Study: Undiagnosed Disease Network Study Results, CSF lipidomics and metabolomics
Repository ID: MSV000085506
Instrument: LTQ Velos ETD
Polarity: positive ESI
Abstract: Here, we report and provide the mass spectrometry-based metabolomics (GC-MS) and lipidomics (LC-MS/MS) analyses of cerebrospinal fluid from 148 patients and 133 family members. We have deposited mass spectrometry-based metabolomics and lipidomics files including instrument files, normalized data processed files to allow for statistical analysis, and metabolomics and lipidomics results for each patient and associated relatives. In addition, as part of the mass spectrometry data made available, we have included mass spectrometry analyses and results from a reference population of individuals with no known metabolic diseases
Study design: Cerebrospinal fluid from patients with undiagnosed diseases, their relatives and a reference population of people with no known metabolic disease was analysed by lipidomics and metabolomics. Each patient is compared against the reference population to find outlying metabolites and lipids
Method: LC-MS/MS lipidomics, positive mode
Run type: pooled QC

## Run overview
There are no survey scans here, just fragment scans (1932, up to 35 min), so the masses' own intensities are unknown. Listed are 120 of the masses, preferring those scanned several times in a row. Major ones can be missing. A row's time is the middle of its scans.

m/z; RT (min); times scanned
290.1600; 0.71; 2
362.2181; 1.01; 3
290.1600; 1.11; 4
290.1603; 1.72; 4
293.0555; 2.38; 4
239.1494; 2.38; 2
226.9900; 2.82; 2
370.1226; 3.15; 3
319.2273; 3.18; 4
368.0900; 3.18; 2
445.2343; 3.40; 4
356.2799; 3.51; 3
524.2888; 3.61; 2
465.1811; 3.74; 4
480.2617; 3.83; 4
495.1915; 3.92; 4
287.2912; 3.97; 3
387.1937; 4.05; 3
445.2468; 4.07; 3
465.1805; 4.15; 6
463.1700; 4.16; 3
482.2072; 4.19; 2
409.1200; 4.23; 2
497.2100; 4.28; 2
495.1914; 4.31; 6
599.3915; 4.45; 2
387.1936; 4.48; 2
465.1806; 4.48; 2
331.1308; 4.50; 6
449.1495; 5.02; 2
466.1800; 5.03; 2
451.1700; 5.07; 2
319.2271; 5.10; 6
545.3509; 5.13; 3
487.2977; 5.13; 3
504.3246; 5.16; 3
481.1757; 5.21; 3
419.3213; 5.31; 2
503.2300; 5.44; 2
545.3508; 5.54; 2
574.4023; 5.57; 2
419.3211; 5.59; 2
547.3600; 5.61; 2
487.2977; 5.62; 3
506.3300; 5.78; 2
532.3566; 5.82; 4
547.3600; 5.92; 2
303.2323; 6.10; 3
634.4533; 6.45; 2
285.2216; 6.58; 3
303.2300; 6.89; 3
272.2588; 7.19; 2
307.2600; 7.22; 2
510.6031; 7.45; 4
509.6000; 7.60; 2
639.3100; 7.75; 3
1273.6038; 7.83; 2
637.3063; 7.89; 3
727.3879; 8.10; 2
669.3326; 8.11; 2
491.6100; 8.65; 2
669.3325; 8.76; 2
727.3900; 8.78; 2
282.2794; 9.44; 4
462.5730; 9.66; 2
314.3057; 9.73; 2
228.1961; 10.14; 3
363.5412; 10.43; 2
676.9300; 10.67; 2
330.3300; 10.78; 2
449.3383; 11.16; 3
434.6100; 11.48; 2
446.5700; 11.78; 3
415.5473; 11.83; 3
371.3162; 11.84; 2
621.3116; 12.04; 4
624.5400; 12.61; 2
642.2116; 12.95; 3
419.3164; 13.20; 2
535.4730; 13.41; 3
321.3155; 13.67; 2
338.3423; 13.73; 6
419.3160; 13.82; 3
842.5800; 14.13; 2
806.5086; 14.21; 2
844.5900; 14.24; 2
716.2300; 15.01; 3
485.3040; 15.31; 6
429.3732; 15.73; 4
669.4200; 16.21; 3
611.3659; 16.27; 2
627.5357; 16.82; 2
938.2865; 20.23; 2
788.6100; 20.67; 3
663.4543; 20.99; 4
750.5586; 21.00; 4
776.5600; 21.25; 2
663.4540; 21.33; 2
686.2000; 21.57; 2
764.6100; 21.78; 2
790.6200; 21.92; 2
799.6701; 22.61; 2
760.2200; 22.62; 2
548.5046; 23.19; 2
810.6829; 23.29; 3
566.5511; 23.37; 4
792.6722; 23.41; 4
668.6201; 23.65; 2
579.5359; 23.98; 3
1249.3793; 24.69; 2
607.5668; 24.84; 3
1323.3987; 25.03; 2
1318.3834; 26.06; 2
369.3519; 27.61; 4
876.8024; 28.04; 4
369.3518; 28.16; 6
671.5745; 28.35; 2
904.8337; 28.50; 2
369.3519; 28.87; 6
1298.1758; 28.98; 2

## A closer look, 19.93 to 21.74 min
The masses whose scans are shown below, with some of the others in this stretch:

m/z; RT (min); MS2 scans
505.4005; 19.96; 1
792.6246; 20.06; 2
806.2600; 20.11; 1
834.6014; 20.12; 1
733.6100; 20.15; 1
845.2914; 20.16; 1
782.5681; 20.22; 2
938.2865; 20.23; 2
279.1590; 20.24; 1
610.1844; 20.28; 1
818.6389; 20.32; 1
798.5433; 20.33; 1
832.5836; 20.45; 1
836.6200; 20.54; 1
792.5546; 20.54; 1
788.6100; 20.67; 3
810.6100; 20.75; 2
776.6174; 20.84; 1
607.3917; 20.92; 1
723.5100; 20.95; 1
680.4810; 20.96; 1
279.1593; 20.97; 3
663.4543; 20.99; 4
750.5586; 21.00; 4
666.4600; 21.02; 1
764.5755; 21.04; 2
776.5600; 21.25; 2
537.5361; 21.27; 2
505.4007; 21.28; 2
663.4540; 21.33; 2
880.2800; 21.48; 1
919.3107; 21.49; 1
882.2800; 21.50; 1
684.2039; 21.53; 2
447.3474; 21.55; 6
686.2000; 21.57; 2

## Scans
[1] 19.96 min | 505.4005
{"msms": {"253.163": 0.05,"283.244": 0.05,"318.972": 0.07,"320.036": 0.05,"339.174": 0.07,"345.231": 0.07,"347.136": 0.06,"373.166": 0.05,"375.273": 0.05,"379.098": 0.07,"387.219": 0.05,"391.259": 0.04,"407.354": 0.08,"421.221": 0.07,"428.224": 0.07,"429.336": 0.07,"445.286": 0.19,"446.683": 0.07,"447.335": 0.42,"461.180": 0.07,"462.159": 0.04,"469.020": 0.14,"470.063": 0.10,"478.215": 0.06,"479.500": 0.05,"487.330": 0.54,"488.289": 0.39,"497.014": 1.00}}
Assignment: Ion formula probably C30H53N2O4+. A better scan would help confirm this.

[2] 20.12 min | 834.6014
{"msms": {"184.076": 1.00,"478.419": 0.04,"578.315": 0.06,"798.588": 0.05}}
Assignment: C48H85NO8P+; most likely C48H84NO8P as [M+H]+. No structure assigned. Likely class: Glycerophospholipids.
Annotated peaks: 184.076 C12H10NO+

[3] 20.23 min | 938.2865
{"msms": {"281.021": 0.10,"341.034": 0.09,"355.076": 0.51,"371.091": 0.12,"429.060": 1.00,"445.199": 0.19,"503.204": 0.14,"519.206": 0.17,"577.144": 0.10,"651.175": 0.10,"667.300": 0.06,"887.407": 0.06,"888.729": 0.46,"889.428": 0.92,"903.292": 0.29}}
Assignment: Likely siloxane background ion. A better scan would help confirm this.

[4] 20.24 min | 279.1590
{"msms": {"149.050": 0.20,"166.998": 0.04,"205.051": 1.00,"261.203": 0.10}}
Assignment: Ion formula C16H23O4+; adduct and structure open. A better scan would help confirm this. Much of the strong signal is not assigned to this ion.

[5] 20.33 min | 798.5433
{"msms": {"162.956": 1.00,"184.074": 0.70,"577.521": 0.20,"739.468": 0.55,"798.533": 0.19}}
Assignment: C42H82KNO8P+; most likely C42H82NO8P as [M+K]+. No structure assigned.
Annotated peaks: 162.956 C2H5KO4P+; 577.521 C37H69O4+; 739.468 C39H73KO8P+ (loss of C3H9N); 798.533 C42H82KNO8P+ (precursor)

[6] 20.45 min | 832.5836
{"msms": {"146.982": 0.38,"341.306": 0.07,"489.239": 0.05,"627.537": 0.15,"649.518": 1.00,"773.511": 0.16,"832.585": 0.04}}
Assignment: Tentatively the lipid PC 38:4 (C46H84NO8P, [M+Na]+).
Annotated peaks: 146.982 C2H5NaO4P+; 341.306 C21H41O3+; 489.239 C25H39NaO6P+; 627.537 C41H71O4+; 773.511 C43H75NaO8P+ (loss of C3H9N); 832.585 C46H84NNaO8P+ (precursor)

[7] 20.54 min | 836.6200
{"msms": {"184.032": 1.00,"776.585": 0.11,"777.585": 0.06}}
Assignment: C48H87NO8P+; most likely C48H86NO8P as [M+H]+. No structure assigned. Likely class: Glycerophospholipids.

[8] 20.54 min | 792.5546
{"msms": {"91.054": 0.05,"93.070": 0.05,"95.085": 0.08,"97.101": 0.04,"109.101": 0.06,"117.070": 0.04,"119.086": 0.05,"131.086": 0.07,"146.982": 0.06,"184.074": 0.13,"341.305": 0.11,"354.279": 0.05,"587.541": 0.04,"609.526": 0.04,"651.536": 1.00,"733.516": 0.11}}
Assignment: Ion formula C45H79NO8P+; adduct and structure open. Likely class: Glycerophospholipids.
Annotated peaks: 91.054 C7H7+; 93.070 C7H9+; 95.085 C7H11+; 97.101 C7H13+; 109.101 C8H13+; 117.070 C9H9+; 119.086 C9H11+; 131.086 C10H11+; 184.074 C5H15NO4P+; 341.305 C21H41O3+; 354.279 C24H36NO+; 587.541 C39H71O3+; 609.526 C41H69O3+ (loss of C4H10NO5P); 651.536 C43H71O4+ (loss of C2H8NO4P)

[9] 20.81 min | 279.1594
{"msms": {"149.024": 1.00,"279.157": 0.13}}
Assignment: Tentatively Dibutyl phthalate, CCCCOC(=O)c1ccccc1C(=O)OCCCC or a related isomer (C16H22O4, [M+H]+).
Annotated peaks: 149.024 C8H5O3+ (loss of C8H18O); 279.157 C16H23O4+ (precursor)

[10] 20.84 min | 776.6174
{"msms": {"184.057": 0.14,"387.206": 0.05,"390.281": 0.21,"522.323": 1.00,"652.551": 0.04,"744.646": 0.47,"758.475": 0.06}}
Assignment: Ion formula probably C43H87NO8P+. A better scan would help confirm this.

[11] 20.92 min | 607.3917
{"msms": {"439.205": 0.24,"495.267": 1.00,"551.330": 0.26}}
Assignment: C38H56O4P+; most likely C38H55O4P as [M+H]+. No structure assigned. Likely class: Organic phosphoric acids and derivatives.
Annotated peaks: 439.205 C26H32O4P+ (loss of C12H24); 495.267 C30H40O4P+ (loss of C8H16); 551.330 C34H48O4P+ (loss of C4H8)
Candidates for C38H55O4P [M+H]+, with the chance of each: CC(C)(C)c1ccc(OP(=O)(Oc2ccc(C(C)(C)C)cc2C(C)(C)C)Oc2ccc(C(C)(C)C)cc2C(C)(C)C)cc1 (in silico) (0.16); (2-tert-butylphenyl) bis(2,4-ditert-butylphenyl) phosphate, CC(C)(C)c1ccc(OP(=O)(Oc2ccccc2C(C)(C)C)Oc2ccc(C(C)(C)C)cc2C(C)(C)C)c(C(C)(C)C)c1 (0.04); not listed (0.80)

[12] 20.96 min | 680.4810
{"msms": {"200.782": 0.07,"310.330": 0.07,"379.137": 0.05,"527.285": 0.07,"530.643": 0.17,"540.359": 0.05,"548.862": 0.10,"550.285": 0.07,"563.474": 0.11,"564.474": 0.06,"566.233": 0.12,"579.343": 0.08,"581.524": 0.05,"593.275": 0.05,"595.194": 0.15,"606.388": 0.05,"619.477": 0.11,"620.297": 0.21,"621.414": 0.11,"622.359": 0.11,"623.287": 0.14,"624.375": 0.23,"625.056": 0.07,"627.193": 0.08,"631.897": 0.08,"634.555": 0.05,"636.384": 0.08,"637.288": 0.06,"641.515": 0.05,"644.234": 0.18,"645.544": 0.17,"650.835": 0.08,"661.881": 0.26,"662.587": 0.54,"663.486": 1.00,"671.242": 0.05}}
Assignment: Ion formula C42H67NO4P+; adduct and structure open. Another ion of the same compound would help confirm this.

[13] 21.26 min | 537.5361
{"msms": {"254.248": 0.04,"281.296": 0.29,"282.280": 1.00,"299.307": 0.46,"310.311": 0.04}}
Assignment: Tentatively N-[2-(hexadecanoylamino)ethyl]hexadecanamide, CCCCCCCCCCCCCCCC(=O)NCCNC(=O)CCCCCCCCCCCCCCC or a related isomer (C34H68N2O2, [M+H]+). Likely class: Fatty Acyls.
Annotated peaks: 254.248 C16H32NO+; 281.296 C18H37N2+; 282.280 C18H36NO+; 299.307 C18H39N2O+; 310.311 C20H40NO+

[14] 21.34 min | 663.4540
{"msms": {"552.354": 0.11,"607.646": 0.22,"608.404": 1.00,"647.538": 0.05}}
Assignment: Ion formula C42H64O4P+; adduct and structure open. A better scan would help confirm this.

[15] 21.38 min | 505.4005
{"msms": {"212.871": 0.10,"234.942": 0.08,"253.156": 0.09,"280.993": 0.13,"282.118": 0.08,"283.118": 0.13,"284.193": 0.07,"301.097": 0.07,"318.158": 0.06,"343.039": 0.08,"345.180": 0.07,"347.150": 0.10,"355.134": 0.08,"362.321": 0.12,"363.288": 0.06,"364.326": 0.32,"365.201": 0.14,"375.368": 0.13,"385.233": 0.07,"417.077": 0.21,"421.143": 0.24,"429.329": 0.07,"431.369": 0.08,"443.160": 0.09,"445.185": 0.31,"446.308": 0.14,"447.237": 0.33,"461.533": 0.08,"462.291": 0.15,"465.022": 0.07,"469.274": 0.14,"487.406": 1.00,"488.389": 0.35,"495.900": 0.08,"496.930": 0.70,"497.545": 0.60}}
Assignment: Ion formula probably C30H53N2O4+. A better scan would help confirm this.

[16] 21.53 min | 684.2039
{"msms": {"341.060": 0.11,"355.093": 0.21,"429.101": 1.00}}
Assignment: Likely siloxane background ion. A better scan would help confirm this.

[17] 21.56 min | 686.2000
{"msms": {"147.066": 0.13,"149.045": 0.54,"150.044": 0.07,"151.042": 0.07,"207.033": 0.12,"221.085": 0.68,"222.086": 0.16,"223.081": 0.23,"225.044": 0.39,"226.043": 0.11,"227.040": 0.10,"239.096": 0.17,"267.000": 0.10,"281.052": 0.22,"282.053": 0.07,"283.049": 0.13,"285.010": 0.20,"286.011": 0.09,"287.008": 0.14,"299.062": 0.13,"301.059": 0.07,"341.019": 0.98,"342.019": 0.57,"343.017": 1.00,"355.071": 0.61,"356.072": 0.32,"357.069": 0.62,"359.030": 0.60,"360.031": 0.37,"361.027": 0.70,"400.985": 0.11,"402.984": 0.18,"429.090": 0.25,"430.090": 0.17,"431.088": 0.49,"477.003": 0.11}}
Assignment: Fragments with one fitting formula: 147.066 C7H7N4+. No confident formula. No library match.

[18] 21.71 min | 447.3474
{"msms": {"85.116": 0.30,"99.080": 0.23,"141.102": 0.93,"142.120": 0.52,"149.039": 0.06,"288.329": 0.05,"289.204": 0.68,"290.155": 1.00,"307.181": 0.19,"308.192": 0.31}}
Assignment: Ion formula probably C28H47O4+. Much of the strong signal is not assigned to this ion.

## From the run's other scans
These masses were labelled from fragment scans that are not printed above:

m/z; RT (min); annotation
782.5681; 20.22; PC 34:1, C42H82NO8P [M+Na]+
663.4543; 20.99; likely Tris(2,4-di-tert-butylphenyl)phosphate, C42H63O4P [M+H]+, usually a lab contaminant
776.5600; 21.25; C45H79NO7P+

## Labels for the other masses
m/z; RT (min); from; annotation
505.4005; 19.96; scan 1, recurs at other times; tentatively C30H53N2O4+ (perhaps background, or a peak's tail)
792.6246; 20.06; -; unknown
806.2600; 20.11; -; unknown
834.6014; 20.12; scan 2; probably C48H84NO8P [M+H]+
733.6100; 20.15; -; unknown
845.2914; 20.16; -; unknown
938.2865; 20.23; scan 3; probably a siloxane background ion
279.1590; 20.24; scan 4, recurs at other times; probably C16H23O4+ (the spectrum may be mixed) (perhaps background, or a peak's tail)
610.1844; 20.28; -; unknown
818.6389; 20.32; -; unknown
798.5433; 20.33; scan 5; probably C42H82NO8P [M+K]+
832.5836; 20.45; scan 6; tentatively PC 38:4, C46H84NO8P [M+Na]+
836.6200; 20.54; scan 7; probably C48H86NO8P [M+H]+
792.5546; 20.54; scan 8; C45H79NO8P+
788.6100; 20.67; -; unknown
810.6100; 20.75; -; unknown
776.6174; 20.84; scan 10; tentatively C43H87NO8P+
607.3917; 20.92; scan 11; probably C38H55O4P [M+H]+
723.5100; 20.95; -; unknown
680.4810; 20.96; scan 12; probably C42H67NO4P+
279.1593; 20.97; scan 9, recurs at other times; tentatively Dibutyl phthalate or an isomer, C16H22O4 [M+H]+, usually a lab contaminant (perhaps background, or a peak's tail)
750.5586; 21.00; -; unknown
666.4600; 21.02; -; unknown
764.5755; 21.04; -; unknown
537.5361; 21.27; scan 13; tentatively N-[2-(hexadecanoylamino)ethyl]hexadecanamide or an isomer, C34H68N2O2 [M+H]+, usually a lab contaminant
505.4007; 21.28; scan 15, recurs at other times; tentatively C30H53N2O4+ (perhaps background, or a peak's tail)
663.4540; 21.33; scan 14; probably C42H64O4P+
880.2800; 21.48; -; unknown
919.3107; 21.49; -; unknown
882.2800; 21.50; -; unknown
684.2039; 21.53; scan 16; probably a siloxane background ion
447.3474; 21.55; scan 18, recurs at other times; tentatively C28H47O4+ (the spectrum may be mixed) (perhaps background, or a peak's tail)
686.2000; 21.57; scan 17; unknown